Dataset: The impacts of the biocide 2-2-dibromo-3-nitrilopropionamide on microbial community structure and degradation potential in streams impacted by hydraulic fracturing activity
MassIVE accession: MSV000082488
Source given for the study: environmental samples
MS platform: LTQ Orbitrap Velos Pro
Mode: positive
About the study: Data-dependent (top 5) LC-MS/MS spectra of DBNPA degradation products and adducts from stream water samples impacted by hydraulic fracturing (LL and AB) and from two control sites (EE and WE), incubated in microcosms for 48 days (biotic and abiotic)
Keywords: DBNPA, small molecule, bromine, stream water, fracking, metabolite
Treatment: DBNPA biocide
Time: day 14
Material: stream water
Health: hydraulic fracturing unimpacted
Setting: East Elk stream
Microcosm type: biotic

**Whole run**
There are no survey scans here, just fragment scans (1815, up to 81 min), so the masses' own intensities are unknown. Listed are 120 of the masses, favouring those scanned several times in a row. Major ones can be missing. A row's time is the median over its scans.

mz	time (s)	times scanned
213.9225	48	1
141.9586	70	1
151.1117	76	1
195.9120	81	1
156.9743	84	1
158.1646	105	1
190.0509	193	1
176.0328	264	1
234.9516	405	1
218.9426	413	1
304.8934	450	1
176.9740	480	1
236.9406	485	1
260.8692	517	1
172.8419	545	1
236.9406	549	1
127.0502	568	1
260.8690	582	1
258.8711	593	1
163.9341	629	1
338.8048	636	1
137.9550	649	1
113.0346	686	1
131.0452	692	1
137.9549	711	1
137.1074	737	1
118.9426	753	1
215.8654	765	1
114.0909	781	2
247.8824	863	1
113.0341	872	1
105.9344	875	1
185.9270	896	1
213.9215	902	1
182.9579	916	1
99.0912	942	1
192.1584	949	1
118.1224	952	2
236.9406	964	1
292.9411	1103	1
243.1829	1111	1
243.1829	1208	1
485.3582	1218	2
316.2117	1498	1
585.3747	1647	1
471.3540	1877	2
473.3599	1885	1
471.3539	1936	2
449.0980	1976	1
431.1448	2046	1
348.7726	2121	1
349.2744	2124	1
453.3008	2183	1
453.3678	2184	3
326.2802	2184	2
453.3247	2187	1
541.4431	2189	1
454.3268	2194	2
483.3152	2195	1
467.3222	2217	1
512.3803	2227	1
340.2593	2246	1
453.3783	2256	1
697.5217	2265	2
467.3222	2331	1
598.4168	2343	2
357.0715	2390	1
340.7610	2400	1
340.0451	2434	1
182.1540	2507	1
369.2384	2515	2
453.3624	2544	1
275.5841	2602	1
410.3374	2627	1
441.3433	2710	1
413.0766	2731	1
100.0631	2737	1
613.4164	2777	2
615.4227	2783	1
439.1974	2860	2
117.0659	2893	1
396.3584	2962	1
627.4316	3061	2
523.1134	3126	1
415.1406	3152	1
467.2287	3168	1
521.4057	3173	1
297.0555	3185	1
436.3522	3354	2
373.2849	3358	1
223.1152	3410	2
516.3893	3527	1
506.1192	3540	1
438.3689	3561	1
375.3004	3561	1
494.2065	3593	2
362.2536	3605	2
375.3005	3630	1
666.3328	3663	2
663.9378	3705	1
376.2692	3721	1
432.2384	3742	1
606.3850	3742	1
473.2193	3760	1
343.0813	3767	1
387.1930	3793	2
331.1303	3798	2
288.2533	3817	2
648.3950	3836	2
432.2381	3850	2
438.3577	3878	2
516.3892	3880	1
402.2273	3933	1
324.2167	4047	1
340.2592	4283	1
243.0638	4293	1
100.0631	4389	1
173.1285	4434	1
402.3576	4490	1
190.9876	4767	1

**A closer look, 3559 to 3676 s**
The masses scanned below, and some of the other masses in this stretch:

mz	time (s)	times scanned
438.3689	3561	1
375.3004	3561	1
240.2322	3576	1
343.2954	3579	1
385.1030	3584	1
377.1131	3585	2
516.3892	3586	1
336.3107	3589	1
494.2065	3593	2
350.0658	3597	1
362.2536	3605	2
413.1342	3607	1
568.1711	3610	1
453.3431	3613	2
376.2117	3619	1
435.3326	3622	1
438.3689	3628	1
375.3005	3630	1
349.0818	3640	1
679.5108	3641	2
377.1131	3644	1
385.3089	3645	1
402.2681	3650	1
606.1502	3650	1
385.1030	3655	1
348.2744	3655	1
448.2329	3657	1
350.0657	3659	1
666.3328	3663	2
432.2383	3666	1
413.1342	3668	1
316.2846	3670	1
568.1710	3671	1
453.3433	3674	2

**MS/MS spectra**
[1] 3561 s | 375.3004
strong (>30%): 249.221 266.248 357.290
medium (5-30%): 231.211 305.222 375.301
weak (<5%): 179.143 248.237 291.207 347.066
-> Ion formula C23H39N2O2+; adduct and structure open.
Fragment ions:
- 231.211: C17H27+
- 248.237: C17H30N+
- 249.221: C17H29O+
- 266.248: C17H32NO+
- 291.207: C17H27N2O2+
- 305.222: C18H29N2O2+
- 357.290: C23H37N2O+
- 375.301: C23H39N2O2+ precursor

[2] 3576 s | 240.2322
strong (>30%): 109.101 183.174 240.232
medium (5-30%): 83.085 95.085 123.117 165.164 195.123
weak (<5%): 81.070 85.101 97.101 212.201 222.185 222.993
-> Ion formula probably C15H30NO+.
Fragment ions:
- 81.070: C6H9+
- 83.085: C6H11+
- 95.085: C7H11+
- 97.101: C7H13+
- 109.101: C8H13+
- 123.117: C9H15+
- 165.164: C12H21+
- 183.174: C12H23O+
- 212.201: C13H26NO+
- 240.232: C15H30NO+ precursor

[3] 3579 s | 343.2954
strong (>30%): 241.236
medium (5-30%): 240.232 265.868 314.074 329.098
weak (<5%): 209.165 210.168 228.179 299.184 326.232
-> Ion formula probably C19H39N2O3+. Much of the strong signal is not assigned to this ion.

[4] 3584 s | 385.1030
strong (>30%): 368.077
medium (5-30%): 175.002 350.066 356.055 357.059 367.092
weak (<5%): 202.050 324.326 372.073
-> Precursor loses NH3 to 368.077, H2O to 367.092. Candidate ion formulas, none certain: C19H17N2O7+, score 0.86. If C19H17N2O7+: assigned product ions: 368.077 C19H14NO7+, 367.092 C19H15N2O6+, 350.066 C19H12NO6+. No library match.

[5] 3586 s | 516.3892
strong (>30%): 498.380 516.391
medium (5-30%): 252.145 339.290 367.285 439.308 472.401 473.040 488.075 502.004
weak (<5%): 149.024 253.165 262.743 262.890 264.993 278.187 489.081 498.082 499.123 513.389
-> Ion formula probably C28H54NO7+.
Possible structures for C28H53NO7 [M+H]+ (probability):
- LDGCC 18:1, CCCCCCCCC=CCCCCCCCC(=O)OCC(O)COC(OCC[N+](C)(C)C)C(=O)[O-] 14%
- none of these 86%
Fragment ions:
- 149.024: C8H5O3+
- 252.145: C10H22NO6+
- 253.165: C11H25O6+
- 339.290: C21H39O3+
- 367.285: C22H39O4+
- 439.308: C25H43O6+
- 472.401: C27H54NO5+
- 498.380: C28H52NO6+
- 516.391: C28H54NO7+ precursor

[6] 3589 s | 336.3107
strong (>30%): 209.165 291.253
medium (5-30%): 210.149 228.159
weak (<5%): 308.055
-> Precursor loses C2H7N to 291.253. Formula: undetermined. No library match.

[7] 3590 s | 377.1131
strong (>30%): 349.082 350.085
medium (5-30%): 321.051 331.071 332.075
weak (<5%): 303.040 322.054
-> Precursor loses C2H4 to 349.082, C2H6O to 331.071, C4H8 to 321.051. Formula: undetermined. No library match.

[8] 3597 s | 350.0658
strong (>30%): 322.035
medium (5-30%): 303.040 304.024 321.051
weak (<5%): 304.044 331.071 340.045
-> Precursor loses C2H4 to 322.035, C2H6O to 304.024. Formula: undetermined. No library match.

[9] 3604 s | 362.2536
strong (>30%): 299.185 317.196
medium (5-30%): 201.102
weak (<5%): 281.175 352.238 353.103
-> Precursor loses C2H7N to 317.196. Candidate ion formulas, none certain: C18H36NO6+, score 0.42. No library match.

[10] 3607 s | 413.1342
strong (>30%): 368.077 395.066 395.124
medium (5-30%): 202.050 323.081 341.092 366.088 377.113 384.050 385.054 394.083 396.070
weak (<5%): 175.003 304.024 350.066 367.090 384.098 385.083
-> Precursor loses H2O to 395.124, 2 H2O to 377.113, C2H7N to 368.077. Formula: undetermined. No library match.

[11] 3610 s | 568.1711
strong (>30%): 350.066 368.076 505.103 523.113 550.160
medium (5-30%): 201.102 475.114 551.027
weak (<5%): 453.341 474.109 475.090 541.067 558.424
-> Precursor loses H2O to 550.160, C2H7N to 523.113. Candidate ion formulas, none certain: C27H32NNaO9P+, score 0.42; C31H26N3O8+, score 0.14. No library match.

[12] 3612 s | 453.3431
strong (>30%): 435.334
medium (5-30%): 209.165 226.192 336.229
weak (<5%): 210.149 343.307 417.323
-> Tentatively O=C1CCCCC(=O)NCCCCCCNC(=O)CCCCC(=O)NCCCCCCN1 (C24H44N4O4, [M+H]+). Likely class: Lactams.
Possible structures for C24H44N4O4 [M+H]+ (probability):
- O=C1CCCCC(=O)NCCCCCCNC(=O)CCCCC(=O)NCCCCCCN1 64%
- O=C1CCCCCNC(=O)CCCCCNC(=O)CCCCCNC(=O)CCCCCN1 8%
- none of these 28%
Fragment ions:
- 209.165: C12H21N2O+
- 210.149: C12H20NO2+
- 226.192: C12H24N3O+
- 336.229: C18H30N3O3+
- 417.323: C24H41N4O2+
- 435.334: C24H43N4O3+

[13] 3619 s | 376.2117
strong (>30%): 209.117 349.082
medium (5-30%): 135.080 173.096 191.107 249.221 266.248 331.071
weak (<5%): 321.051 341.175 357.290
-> Likely formula C21H26O5 ([M+NH4]+, ion C21H30NO5+). Likely class: Benzene and substituted derivatives.
Possible structures for C21H26O5 [M+NH4]+ (probability):
- Bisphenol A (2,3-dihydroxypropyl) glycidyl ether, CC(C)(c1ccc(OCC(O)CO)cc1)c1ccc(OCC2CO2)cc1 11%
- none of these 89%
Fragment ions:
- 135.080: C9H11O+
- 173.096: C12H13O+
- 191.107: C12H15O2+
- 209.117: C12H17O3+
- 341.175: C21H25O4+

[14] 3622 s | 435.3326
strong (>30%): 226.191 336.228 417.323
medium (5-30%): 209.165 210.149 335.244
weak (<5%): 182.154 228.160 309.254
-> Ion formula probably C24H43N4O3+. May be an in-source fragment.
Fragment ions:
- 209.165: C12H21N2O+
- 210.149: C12H20NO2+
- 226.191: C12H24N3O+
- 228.160: C12H22NO3+
- 335.244: C18H31N4O2+
- 336.228: C18H30N3O3+
- 417.323: C24H41N4O2+

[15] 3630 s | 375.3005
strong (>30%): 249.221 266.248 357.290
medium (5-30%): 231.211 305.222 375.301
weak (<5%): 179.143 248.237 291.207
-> Ion formula C23H39N2O2+; adduct and structure open.
Fragment ions:
- 231.211: C17H27+
- 248.237: C17H30N+
- 249.221: C17H29O+
- 266.248: C17H32NO+
- 305.222: C18H29N2O2+
- 357.290: C23H37N2O+
- 375.301: C23H39N2O2+ precursor

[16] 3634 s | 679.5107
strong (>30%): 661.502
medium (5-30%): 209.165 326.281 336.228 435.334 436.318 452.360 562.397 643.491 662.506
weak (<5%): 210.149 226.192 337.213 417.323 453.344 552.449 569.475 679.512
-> Tentatively O=C1CCCCC(=O)NCCCCCCNC(=O)CCCCC(=O)NCCCCCCNC(=O)CCCCC(=O)NCCCCCCN1 (C36H66N6O6, [M+H]+).
Possible structures for C36H66N6O6 [M+H]+ (probability):
- O=C1CCCCC(=O)NCCCCCCNC(=O)CCCCC(=O)NCCCCCCNC(=O)CCCCC(=O)NCCCCCCN1 64%
- none of these 36%
Fragment ions:
- 209.165: C12H21N2O+
- 326.281: C18H36N3O2+
- 336.228: C18H30N3O3+
- 435.334: C24H43N4O3+
- 436.318: C24H42N3O4+
- 452.360: C24H46N5O3+
- 453.344: C24H45N4O4+
- 562.397: C30H52N5O5+
- 643.491: C36H63N6O4+
- 661.502: C36H65N6O5+
- 679.512: C36H67N6O6+ precursor

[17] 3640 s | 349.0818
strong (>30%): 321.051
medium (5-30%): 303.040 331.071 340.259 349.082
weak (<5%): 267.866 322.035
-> Precursor loses H2O to 331.071, C2H4 to 321.051, C2H6O to 303.040. Candidate ion formulas, none certain: C17H18O6P+, score 0.49; C19H13N2O5+, score 0.43. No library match.

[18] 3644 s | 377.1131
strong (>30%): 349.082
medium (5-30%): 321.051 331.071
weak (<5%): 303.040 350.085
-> Precursor loses C2H4 to 349.082, C2H6O to 331.071, C4H8 to 321.051. Candidate ion formulas, none certain: C21H17N2O5+, score 0.52. If right, neutral C21H16N2O5, [M+H]+. If C21H17N2O5+: fragments: 349.082 C19H13N2O5+, 331.071 C19H11N2O4+, 321.051 C17H9N2O5+. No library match.

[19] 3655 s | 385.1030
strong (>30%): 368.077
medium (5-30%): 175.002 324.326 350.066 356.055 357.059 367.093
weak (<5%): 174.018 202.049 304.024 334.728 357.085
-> Ion formula probably C19H17N2O7+.
Possible structures for C19H16N2O7 [M+H]+ (probability):
- NC(=O)C1=C(O)C2(O)C(=O)c3c(cc4cccc(O)c4c3O)CC2C(N)C1=O 48%
- none of these 52%
Fragment ions:
- 350.066: C19H12NO6+
- 367.093: C19H15N2O6+
- 368.077: C19H14NO7+

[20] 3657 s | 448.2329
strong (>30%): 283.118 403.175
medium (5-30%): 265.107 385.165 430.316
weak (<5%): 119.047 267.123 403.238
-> Precursor loses C2H7N to 403.175. Candidate ion formulas, none certain: C24H34NO7+, score 0.63. If C24H34NO7+: assigned product ions: 403.175 C22H27O7+, 385.165 C22H25O6+, 283.118 C14H19O6+, 265.107 C14H17O5+. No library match.

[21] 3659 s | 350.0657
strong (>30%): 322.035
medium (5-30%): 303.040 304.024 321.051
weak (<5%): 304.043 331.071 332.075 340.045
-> Precursor loses C2H4 to 322.035, C2H6O to 304.024. Formula: undetermined. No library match.

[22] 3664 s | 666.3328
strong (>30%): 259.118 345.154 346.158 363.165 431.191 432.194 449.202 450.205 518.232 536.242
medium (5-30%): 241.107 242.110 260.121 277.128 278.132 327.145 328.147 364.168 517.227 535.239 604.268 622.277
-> Ion formula probably C30H52NO15+. A better scan would help confirm this.
Fragment ions:
- 241.107: C12H17O5+
- 242.110: C19H14+•
- 259.118: C12H19O6+
- 260.121: C19H16O+•
- 277.128: C12H21O7+
- 278.132: C19H18O2+•
- 327.145: C16H23O7+
- 328.147: C23H20O2+•
- 345.154: C16H25O8+
- 346.158: C26H20N+
- 363.165: C16H27O9+
- 364.168: C26H22NO+
- 431.191: C20H31O10+
- 449.202: C20H33O11+
- 517.227: C24H37O12+
- 535.239: C24H39O13+

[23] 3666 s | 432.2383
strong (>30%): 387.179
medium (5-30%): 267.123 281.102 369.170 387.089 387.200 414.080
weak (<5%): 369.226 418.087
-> Precursor loses C2H7N to 387.179. Candidate ion formulas, none certain: C24H34NO6+, score 0.23. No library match.

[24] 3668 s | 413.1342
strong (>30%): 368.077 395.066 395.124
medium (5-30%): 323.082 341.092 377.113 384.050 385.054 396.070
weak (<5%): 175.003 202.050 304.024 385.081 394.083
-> Precursor loses H2O to 395.124, C2H7N to 368.077. Formula: undetermined. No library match.

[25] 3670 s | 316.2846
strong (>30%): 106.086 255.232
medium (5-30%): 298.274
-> Tentatively N,N-bis(2-hydroxyethyl)tetradecanamide, CCCCCCCCCCCCCC(=O)N(CCO)CCO or a related isomer (C18H37NO3, [M+H]+). Likely class: Fatty Acyls.
Possible structures for C18H37NO3 [M+H]+ (probability):
- N,N-bis(2-hydroxyethyl)tetradecanamide, CCCCCCCCCCCCCC(=O)N(CCO)CCO 43%
- none of these 57%
Fragment ions:
- 106.086: C4H12NO2+
- 255.232: C16H31O2+
- 298.274: C18H36NO2+

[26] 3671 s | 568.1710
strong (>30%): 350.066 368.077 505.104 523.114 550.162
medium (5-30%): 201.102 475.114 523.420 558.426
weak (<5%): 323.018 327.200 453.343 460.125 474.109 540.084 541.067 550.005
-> Precursor loses H2O to 550.162, C2H7N to 523.114. Candidate ion formulas, none certain: C31H26N3O8+, score 0.31. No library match.

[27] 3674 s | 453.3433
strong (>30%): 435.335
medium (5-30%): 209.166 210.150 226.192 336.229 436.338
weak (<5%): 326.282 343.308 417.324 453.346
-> Tentatively O=C1CCCCC(=O)NCCCCCCNC(=O)CCCCC(=O)NCCCCCCN1 (C24H44N4O4, [M+H]+). Likely class: Lactams.
Possible structures for C24H44N4O4 [M+H]+ (probability):
- O=C1CCCCC(=O)NCCCCCCNC(=O)CCCCC(=O)NCCCCCCN1 65%
- O=C1CCCCCNC(=O)CCCCCNC(=O)CCCCCNC(=O)CCCCCN1 8%
- none of these 27%
Fragment ions:
- 209.166: C12H21N2O+
- 210.150: C12H20NO2+
- 226.192: C12H24N3O+
- 336.229: C18H30N3O3+
- 417.324: C24H41N4O2+
- 435.335: C24H43N4O3+
- 453.346: C24H45N4O4+ precursor

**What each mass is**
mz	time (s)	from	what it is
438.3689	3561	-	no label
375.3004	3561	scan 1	C23H39N2O2+
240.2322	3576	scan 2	tentatively C15H30NO+
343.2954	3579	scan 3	tentatively C19H39N2O3+ (the spectrum may be mixed)
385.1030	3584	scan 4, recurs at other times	no label (perhaps background, or a peak's tail)
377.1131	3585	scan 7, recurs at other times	no label (perhaps background, or a peak's tail)
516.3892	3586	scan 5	tentatively C28H54NO7+
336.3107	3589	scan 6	no label
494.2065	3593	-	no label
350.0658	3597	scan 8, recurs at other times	no label (perhaps background, or a peak's tail)
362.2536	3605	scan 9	no label
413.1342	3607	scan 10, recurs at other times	no label (perhaps background, or a peak's tail)
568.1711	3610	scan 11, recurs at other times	no label (perhaps background, or a peak's tail)
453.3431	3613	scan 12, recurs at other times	tentatively O=C1CCCCC(=O)NCCCCCCNC(=O)CCCCC(=O)NCCCCCCN1, C24H44N4O4 [M+H]+, usually a lab contaminant (perhaps background, or a peak's tail)
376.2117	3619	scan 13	probably C21H26O5 [M+NH4]+
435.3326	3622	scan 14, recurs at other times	tentatively C24H43N4O3+ (perhaps background, or a peak's tail)
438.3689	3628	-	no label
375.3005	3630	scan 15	C23H39N2O2+
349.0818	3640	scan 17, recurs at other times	no label (perhaps background, or a peak's tail)
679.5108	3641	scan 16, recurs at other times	tentatively O=C1CCCCC(=O)NCCCCCCNC(=O)CCCCC(=O)NCCCCCCNC(=O)CCCCC(=O)NCCCCCCN1, C36H66N6O6 [M+H]+, usually a lab contaminant (perhaps background, or a peak's tail)
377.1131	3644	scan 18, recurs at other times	no label (perhaps background, or a peak's tail)
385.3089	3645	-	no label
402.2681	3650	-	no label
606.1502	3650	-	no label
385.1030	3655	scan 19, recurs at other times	tentatively C19H17N2O7+ (perhaps background, or a peak's tail)
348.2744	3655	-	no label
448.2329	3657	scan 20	no label
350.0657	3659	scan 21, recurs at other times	no label (perhaps background, or a peak's tail)
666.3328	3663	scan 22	tentatively C30H52NO15+
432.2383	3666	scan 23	no label
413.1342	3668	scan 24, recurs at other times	no label (perhaps background, or a peak's tail)
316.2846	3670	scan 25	tentatively N,N-bis(2-hydroxyethyl)tetradecanamide or an isomer, C18H37NO3 [M+H]+, usually a lab contaminant
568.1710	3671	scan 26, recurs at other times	no label (perhaps background, or a peak's tail)
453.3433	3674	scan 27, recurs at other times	tentatively O=C1CCCCC(=O)NCCCCCCNC(=O)CCCCC(=O)NCCCCCCN1, C24H44N4O4 [M+H]+, usually a lab contaminant (perhaps background, or a peak's tail)